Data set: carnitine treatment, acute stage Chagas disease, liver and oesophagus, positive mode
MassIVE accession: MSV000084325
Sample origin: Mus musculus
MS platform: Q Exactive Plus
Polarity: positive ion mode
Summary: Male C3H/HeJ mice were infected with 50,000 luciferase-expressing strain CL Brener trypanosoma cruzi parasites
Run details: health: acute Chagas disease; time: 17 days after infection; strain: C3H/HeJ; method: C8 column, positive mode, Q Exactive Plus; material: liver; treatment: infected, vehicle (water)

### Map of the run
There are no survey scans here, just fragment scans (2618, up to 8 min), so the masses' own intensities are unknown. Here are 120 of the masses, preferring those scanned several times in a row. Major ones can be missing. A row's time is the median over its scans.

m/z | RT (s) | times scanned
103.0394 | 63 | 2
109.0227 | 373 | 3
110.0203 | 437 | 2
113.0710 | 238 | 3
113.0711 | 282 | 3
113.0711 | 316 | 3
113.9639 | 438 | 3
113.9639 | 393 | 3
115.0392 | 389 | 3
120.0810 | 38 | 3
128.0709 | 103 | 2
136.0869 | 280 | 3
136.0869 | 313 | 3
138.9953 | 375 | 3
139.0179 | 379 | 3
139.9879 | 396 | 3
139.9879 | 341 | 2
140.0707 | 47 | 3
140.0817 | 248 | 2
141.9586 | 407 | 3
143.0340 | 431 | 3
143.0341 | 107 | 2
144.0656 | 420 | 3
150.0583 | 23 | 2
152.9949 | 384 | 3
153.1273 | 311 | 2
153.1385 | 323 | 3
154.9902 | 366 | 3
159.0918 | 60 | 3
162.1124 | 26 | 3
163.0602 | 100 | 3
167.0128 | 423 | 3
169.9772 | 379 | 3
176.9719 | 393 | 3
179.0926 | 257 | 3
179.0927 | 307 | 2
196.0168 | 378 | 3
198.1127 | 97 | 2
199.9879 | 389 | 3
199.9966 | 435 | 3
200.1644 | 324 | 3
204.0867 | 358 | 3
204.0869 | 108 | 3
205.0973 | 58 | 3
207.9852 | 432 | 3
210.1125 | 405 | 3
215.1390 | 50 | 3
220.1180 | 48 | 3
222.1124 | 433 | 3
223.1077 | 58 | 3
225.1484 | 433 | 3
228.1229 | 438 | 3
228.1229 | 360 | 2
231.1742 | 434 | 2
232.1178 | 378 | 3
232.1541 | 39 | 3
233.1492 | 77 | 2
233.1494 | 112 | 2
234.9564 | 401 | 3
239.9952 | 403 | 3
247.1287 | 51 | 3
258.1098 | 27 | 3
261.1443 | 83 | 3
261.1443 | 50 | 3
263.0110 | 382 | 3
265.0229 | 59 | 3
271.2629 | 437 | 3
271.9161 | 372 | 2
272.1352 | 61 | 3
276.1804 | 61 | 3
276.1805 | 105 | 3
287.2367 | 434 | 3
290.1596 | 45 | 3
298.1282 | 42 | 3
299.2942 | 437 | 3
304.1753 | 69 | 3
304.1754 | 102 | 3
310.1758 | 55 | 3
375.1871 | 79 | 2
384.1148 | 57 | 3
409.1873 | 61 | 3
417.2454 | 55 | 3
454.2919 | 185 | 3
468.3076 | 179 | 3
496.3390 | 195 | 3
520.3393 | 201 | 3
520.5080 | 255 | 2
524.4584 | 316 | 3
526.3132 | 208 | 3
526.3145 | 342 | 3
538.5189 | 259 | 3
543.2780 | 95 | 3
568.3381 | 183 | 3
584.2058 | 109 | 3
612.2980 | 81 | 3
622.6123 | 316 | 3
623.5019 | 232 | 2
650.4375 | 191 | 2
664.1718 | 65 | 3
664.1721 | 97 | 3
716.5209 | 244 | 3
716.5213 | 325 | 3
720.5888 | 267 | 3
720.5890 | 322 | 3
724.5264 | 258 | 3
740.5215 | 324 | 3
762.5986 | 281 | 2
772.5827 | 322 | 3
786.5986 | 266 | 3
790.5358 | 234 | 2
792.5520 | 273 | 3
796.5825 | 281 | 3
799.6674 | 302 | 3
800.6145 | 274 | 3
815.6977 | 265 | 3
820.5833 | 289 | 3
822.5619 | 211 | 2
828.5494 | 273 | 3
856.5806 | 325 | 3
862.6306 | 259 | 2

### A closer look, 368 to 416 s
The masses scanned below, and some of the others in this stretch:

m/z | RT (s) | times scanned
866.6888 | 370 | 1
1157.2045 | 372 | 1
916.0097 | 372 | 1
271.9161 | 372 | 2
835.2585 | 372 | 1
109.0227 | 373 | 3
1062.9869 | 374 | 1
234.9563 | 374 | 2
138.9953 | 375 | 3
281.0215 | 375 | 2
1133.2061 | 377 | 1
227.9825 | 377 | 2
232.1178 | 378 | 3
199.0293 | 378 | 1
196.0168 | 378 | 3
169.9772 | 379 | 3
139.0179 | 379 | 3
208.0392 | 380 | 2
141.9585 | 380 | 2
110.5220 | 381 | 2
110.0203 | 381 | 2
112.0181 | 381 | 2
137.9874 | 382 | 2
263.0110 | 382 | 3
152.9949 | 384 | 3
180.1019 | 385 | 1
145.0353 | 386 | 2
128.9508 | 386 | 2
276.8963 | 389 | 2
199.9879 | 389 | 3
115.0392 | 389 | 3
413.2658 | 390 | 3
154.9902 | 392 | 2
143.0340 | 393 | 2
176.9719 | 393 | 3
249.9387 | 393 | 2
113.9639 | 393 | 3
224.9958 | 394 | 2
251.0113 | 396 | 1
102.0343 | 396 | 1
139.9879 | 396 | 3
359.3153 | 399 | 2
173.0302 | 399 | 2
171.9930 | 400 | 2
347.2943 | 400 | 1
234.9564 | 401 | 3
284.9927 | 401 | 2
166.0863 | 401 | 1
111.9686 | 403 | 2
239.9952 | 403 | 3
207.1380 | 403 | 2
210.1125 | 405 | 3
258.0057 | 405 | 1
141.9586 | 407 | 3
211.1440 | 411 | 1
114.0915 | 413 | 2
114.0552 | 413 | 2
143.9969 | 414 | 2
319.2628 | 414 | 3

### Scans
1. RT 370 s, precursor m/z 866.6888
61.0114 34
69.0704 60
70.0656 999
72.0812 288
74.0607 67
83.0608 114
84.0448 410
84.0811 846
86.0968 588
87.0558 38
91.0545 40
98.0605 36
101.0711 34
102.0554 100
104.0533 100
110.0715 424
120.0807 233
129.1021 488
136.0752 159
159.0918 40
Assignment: Low-mass fragments fit 120.0807 C8H10N+, 102.0554 C4H8NO2+, 86.0968 C5H12N+, 84.0811 C5H10N+, 84.0448 C4H6NO+, 83.0608 C4H7N2+, 74.0607 C3H8NO+, 72.0812 C4H10N+, 70.0656 C4H8N+, 69.0704 C5H9+. Often a marker: 120.0807 (phenylalanine immonium), 86.0968 (leucine or isoleucine immonium), 84.0811 (lysine or pipecolate immonium); isomers are possible. Formula: undetermined. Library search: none.

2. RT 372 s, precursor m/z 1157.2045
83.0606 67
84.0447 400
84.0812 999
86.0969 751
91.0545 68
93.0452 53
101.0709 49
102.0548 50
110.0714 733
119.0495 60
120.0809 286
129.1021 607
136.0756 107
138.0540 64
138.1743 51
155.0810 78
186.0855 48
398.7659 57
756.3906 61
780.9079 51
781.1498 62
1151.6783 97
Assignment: Low-mass fragments fit 120.0809 C8H10N+, 110.0714 C5H8N3+, 93.0452 C5H5N2+, 91.0545 C7H7+, 86.0969 C5H12N+, 84.0812 C5H10N+, 84.0447 C4H6NO+, 83.0606 C4H7N2+. Often a marker: 120.0809 (phenylalanine immonium), 110.0714 (histidine immonium), 86.0969 (leucine or isoleucine immonium); isomers are possible. Formula: undetermined. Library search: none.

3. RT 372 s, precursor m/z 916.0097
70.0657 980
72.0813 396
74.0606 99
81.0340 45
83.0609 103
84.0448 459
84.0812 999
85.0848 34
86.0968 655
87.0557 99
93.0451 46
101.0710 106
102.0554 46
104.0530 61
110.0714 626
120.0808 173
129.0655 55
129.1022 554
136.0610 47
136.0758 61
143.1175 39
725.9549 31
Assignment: Low-mass fragments fit 129.0655 C5H9N2O2+, 120.0808 C8H10N+, 101.0710 C4H9N2O+, 87.0557 C3H7N2O+, 86.0968 C5H12N+, 84.0812 C5H10N+, 84.0448 C4H6NO+, 83.0609 C4H7N2+, 74.0606 C3H8NO+, 72.0813 C4H10N+, 70.0657 C4H8N+. Often a marker: 120.0808 (phenylalanine immonium), 86.0968 (leucine or isoleucine immonium), 84.0812 (lysine or pipecolate immonium); isomers are possible. Formula: undetermined. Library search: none.

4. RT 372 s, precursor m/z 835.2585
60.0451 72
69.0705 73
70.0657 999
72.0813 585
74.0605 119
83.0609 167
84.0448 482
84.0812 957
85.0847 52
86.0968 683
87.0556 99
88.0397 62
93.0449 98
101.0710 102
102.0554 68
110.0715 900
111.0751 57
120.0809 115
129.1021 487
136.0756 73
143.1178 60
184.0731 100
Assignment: Low-mass fragments fit 120.0809 C8H10N+, 102.0554 C4H8NO2+, 101.0710 C4H9N2O+, 93.0449 C5H5N2+, 88.0397 C3H6NO2+, 87.0556 C3H7N2O+, 86.0968 C5H12N+, 84.0812 C5H10N+, 84.0448 C4H6NO+, 83.0609 C4H7N2+, 74.0605 C3H8NO+, 72.0813 C4H10N+, 70.0657 C4H8N+, 69.0705 C5H9+, 60.0451 C2H6NO+. Often a marker: 84.0812 (lysine or pipecolate immonium), 84.0448 (glutamate or glutamine fragment), 70.0657 (proline immonium); isomers are possible. Formula: undetermined. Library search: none.

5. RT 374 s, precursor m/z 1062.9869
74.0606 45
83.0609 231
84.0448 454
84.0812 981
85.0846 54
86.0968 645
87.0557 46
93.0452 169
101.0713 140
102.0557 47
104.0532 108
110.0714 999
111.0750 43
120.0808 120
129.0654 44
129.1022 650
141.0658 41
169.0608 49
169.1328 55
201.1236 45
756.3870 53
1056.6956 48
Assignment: Low-mass fragments fit 120.0808 C8H10N+, 101.0713 C4H9N2O+, 93.0452 C5H5N2+, 86.0968 C5H12N+, 84.0812 C5H10N+, 84.0448 C4H6NO+, 83.0609 C4H7N2+. Often a marker: 86.0968 (leucine or isoleucine immonium), 84.0812 (lysine or pipecolate immonium), 84.0448 (glutamate or glutamine fragment); isomers are possible. Formula: undetermined. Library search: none.

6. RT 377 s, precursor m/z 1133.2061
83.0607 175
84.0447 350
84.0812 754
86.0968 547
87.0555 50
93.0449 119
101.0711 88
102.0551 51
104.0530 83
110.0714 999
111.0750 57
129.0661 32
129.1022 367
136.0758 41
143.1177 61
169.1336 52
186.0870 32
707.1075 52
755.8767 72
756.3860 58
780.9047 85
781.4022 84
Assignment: Low-mass fragments fit 110.0714 C5H8N3+, 102.0551 C4H8NO2+, 101.0711 C4H9N2O+, 93.0449 C5H5N2+, 86.0968 C5H12N+, 84.0812 C5H10N+, 84.0447 C4H6NO+, 83.0607 C4H7N2+. Often a marker: 110.0714 (histidine immonium), 86.0968 (leucine or isoleucine immonium), 84.0812 (lysine or pipecolate immonium); isomers are possible. Formula: undetermined. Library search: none.

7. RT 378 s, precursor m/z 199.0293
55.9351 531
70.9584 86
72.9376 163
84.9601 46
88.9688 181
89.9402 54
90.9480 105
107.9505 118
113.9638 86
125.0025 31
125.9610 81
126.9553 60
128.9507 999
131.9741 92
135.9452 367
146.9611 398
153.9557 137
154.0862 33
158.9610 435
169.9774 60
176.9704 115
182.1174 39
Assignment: Reads as inorganic or metal-containing ion.

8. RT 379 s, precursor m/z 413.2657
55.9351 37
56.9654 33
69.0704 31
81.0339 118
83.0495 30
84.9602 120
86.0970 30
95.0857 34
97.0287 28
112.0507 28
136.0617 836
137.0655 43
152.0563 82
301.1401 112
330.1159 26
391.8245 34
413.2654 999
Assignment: Composition C24H38NaO4+; not identified further. This scan alone may not settle the call.

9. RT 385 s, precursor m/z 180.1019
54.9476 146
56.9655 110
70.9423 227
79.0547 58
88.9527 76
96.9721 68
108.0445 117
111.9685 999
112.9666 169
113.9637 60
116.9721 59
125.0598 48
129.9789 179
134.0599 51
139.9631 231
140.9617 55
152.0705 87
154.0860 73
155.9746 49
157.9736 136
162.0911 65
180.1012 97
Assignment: Composition C10H14NO2+; not identified further. Much of the strong signal is not assigned to this ion.

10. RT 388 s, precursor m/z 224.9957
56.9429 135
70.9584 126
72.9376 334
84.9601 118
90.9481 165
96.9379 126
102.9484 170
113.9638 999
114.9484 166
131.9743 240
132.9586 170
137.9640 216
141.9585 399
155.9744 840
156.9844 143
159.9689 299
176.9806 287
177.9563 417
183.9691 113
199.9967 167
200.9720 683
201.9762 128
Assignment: Reads as inorganic or metal-containing ion.

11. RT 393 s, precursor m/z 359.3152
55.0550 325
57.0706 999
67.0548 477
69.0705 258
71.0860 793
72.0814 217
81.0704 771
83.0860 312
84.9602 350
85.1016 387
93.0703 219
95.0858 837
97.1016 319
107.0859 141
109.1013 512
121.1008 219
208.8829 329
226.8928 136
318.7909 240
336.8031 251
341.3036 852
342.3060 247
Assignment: Likely the lipid MG 18:0 (C21H42O4, [M+H]+).
Peak formulas, by exact mass: 55.0550 = C4H7+; 57.0706 = C4H9+; 67.0548 = C5H7+; 69.0705 = C5H9+; 71.0860 = C5H11+; 81.0704 = C6H9+; 83.0860 = C6H11+; 85.1016 = C6H13+; 93.0703 = C7H9+; 95.0858 = C7H11+; 97.1016 = C7H13+; 107.0859 = C8H11+; 109.1013 = C8H13+; 121.1008 = C9H13+

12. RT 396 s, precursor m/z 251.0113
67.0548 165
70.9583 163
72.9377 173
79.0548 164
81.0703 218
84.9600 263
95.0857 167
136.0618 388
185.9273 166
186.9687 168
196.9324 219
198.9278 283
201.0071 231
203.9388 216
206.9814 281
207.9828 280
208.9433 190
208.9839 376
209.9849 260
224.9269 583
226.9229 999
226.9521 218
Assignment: Reads as inorganic or metal-containing ion.

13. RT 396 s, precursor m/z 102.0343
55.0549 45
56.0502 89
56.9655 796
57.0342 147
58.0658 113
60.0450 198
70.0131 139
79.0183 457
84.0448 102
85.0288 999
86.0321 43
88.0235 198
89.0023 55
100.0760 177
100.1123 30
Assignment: Formula: undetermined. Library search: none.

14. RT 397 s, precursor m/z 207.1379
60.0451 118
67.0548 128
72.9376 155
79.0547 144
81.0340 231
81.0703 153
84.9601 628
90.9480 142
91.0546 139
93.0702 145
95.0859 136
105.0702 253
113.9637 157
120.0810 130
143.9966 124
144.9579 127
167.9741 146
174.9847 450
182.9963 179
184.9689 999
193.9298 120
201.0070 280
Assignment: Low-mass fragments fit 105.0702 C8H9+, 95.0859 C7H11+, 93.0702 C7H9+, 91.0546 C7H7+, 81.0703 C6H9+, 81.0340 C5H5O+, 79.0547 C6H7+, 67.0548 C5H7+. Formula: undetermined. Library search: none.

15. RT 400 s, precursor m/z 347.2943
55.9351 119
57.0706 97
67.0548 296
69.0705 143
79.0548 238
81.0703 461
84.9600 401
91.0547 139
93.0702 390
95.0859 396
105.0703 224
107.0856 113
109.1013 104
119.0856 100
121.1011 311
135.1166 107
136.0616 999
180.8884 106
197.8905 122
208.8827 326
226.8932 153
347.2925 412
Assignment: Tentative composition C23H39O2+.
Peak formulas, by exact mass: 57.0706 = C4H9+; 67.0548 = C5H7+; 69.0705 = C5H9+; 79.0548 = C6H7+; 81.0703 = C6H9+; 91.0547 = C7H7+; 93.0702 = C7H9+; 95.0859 = C7H11+; 105.0703 = C8H9+; 107.0856 = C8H11+; 109.1013 = C8H13+; 119.0856 = C9H11+; 121.1011 = C9H13+; 135.1166 = C10H15+; 347.2925 = C23H39O2+ precursor

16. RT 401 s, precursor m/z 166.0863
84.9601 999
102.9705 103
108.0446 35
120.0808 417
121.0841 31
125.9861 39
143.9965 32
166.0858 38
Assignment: Composition C9H12NO2+; not identified further. Much of the strong signal is not assigned to this ion.

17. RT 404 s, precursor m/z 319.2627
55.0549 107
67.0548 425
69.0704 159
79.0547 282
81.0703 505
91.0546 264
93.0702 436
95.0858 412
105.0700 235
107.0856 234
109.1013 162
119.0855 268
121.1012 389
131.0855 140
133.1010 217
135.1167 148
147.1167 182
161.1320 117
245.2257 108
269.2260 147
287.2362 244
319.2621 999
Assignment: Tentatively the lipid FA 20:3;O methyl ester (C21H36O3, [M+H-H2O]+).
Peak formulas, by exact mass: 55.0549 = C4H7+; 67.0548 = C5H7+; 69.0704 = C5H9+; 79.0547 = C6H7+; 81.0703 = C6H9+; 91.0546 = C7H7+; 93.0702 = C7H9+; 95.0858 = C7H11+; 105.0700 = C8H9+; 107.0856 = C8H11+; 109.1013 = C8H13+; 119.0855 = C9H11+; 121.1012 = C9H13+ (C12H22O2 lost); 131.0855 = C10H11+ (C11H24O2 lost); 133.1010 = C10H13+ (C11H22O2 lost); 135.1167 = C10H15+ (C11H20O2 lost); 147.1167 = C11H15+ (C10H20O2 lost); 161.1320 = C12H17+ (C9H18O2 lost); 245.2257 = C18H29+ (C3H6O2 lost); 269.2260 = C20H29+; 287.2362 = C20H31O+ (CH4O lost); 319.2621 = C21H35O2+ precursor

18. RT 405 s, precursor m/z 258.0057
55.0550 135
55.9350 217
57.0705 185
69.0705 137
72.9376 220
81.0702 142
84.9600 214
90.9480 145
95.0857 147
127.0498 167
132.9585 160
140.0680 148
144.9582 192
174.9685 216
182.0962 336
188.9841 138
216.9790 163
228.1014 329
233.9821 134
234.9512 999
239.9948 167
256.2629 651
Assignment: Precursor loses H2O to 239.9948. Low-mass fragments fit 57.0705 C4H9+, 55.0550 C4H7+. Formula: undetermined. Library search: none.

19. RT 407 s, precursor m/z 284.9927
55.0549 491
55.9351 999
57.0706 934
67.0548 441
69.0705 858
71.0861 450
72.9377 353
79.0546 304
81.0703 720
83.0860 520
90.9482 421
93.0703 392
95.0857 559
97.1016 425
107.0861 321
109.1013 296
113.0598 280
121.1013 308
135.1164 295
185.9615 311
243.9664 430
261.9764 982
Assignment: Probably not a sample metabolite as such: iron adduct ion, FeC9H11NO6+.

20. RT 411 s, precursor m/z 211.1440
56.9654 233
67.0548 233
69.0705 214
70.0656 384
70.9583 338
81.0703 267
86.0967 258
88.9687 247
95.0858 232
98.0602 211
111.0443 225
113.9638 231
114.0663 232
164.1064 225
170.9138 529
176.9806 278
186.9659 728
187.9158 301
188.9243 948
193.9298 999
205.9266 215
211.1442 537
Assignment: Tentative composition C11H19N2O2+. Much of the strong signal is not assigned to this ion.

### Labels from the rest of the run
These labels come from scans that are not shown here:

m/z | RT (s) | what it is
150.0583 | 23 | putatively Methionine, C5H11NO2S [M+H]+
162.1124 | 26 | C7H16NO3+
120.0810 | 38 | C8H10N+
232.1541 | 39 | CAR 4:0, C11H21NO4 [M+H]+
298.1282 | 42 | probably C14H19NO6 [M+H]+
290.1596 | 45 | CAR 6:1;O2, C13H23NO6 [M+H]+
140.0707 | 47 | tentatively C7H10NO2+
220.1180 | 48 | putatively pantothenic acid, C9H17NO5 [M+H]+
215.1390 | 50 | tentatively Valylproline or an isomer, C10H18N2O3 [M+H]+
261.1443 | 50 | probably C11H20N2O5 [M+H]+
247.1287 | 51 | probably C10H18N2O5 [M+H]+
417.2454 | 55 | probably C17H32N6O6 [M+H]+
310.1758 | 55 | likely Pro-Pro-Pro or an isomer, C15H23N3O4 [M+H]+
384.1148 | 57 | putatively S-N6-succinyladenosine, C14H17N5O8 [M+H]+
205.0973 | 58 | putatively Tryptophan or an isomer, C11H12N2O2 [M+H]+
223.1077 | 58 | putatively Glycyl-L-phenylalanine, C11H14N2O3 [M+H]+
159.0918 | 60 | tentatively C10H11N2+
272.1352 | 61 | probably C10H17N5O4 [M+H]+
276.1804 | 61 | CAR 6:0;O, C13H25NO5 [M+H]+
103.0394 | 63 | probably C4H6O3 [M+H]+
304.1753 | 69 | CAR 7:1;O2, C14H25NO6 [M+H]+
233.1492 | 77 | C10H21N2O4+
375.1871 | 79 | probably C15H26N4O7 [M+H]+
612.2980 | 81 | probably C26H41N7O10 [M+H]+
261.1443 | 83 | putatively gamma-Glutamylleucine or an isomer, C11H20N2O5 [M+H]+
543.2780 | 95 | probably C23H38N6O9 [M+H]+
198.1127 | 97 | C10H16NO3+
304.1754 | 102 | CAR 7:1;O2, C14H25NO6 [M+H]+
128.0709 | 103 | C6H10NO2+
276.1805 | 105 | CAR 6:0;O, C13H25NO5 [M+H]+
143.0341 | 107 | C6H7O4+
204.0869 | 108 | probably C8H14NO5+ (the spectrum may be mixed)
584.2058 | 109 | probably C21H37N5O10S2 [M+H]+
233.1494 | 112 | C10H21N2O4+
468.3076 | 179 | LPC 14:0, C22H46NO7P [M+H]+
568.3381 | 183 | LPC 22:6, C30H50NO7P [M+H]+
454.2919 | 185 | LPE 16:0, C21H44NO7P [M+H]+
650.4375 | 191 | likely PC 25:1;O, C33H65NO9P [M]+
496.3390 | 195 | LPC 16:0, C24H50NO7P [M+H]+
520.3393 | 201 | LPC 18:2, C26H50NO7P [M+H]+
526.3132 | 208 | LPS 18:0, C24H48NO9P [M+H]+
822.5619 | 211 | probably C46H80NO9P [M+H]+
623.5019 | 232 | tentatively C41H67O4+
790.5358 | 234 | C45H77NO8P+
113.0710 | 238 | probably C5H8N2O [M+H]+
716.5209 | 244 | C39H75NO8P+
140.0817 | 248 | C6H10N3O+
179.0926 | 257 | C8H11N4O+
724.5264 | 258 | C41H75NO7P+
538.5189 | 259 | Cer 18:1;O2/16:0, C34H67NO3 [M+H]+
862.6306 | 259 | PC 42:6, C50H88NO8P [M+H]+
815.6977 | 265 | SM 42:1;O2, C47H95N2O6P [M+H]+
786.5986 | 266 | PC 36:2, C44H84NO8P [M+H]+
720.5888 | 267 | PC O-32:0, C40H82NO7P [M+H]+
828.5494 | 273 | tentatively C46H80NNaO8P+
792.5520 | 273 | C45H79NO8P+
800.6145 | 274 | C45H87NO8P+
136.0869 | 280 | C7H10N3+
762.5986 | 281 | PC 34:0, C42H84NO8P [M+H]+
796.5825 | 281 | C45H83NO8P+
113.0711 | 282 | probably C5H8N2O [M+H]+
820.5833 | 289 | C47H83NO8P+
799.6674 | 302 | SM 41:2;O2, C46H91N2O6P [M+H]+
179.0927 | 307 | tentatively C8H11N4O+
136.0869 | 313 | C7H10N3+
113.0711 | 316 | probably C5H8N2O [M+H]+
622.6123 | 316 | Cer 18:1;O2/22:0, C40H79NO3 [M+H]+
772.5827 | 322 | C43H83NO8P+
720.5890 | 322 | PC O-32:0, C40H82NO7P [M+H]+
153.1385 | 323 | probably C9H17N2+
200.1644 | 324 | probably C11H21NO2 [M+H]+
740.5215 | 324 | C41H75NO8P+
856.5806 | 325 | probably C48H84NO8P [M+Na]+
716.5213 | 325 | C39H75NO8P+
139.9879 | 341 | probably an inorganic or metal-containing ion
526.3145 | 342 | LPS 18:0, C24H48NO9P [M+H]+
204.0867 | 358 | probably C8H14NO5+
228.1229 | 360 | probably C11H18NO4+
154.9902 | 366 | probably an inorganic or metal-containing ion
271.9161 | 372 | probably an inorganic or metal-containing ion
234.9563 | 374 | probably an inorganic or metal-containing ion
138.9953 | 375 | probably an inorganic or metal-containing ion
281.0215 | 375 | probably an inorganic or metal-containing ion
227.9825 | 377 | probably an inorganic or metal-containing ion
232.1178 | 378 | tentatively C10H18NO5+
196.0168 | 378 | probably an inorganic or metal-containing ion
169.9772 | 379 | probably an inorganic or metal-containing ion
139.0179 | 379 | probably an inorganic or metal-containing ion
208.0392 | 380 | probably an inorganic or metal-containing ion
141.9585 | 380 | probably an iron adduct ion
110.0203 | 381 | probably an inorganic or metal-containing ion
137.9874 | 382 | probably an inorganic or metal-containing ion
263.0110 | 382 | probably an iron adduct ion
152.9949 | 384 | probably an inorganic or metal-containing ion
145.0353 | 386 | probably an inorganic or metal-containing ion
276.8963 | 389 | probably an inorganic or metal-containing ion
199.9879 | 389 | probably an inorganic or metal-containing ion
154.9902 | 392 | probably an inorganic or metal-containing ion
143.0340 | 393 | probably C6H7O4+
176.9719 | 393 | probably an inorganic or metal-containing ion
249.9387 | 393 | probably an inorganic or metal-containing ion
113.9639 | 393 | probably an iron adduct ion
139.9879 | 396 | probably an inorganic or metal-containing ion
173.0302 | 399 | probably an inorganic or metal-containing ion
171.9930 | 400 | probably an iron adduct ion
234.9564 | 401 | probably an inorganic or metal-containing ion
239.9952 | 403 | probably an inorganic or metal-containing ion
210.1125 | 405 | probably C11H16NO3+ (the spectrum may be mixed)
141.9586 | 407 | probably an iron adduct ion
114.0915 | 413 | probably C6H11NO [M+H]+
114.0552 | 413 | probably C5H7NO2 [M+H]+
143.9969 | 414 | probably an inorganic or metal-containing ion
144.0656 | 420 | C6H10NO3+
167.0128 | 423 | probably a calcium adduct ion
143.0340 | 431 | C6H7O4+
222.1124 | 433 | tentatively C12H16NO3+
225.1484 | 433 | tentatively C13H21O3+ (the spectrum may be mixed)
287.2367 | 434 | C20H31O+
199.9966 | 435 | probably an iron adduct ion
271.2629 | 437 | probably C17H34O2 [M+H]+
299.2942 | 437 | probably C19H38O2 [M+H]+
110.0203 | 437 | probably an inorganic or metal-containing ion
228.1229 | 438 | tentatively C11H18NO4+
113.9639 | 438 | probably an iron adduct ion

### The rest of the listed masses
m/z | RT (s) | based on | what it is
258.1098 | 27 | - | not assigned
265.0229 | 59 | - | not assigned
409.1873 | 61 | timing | probably [2M+H]+ of the molecule that gives 205.0973 (putatively Tryptophan or an isomer)
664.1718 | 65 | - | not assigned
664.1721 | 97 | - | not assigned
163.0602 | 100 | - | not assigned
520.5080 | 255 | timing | probably [M+H-H2O]+ of the molecule that gives 538.5189 (Cer 18:1;O2/16:0)
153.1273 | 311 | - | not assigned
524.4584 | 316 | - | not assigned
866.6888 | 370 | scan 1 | not assigned
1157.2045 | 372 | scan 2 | not assigned
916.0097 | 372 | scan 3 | not assigned
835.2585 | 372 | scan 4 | not assigned
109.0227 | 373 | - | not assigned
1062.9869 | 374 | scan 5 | not assigned
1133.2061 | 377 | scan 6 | not assigned
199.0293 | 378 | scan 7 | probably an inorganic or metal-containing ion
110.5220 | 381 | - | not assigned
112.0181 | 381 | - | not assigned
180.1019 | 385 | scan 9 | probably C10H14NO2+ (the spectrum may be mixed)
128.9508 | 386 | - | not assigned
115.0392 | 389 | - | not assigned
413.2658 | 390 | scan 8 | probably C24H38NaO4+
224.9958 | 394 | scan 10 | probably an inorganic or metal-containing ion
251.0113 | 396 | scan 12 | probably an inorganic or metal-containing ion
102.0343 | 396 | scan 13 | not assigned
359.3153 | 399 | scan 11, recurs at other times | likely MG 18:0, C21H42O4 [M+H]+ (perhaps background, or a peak's tail)
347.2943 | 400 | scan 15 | tentatively C23H39O2+
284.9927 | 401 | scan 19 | probably an iron adduct ion
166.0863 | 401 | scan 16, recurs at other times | probably C9H12NO2+ (the spectrum may be mixed) (perhaps background, or a peak's tail)
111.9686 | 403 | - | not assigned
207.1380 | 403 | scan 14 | not assigned
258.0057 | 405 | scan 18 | not assigned
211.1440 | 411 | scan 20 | tentatively C11H19N2O2+ (the spectrum may be mixed)
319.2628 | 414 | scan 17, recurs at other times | tentatively FA 20:3;O methyl ester, C21H36O3 [M+H-H2O]+ (perhaps background, or a peak's tail)
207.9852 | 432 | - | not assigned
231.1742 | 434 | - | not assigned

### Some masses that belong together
- At 58 s, 2 masses probably come from one molecule, putatively Tryptophan or an isomer (C11H12N2O2): 205.0973 [M+H]+ and 409.1873 [2M+H]+.
- At 259 s, 2 masses probably come from one molecule, Cer 18:1;O2/16:0 (C34H67NO3): 538.5189 [M+H]+ and 520.5080 [M+H-H2O]+.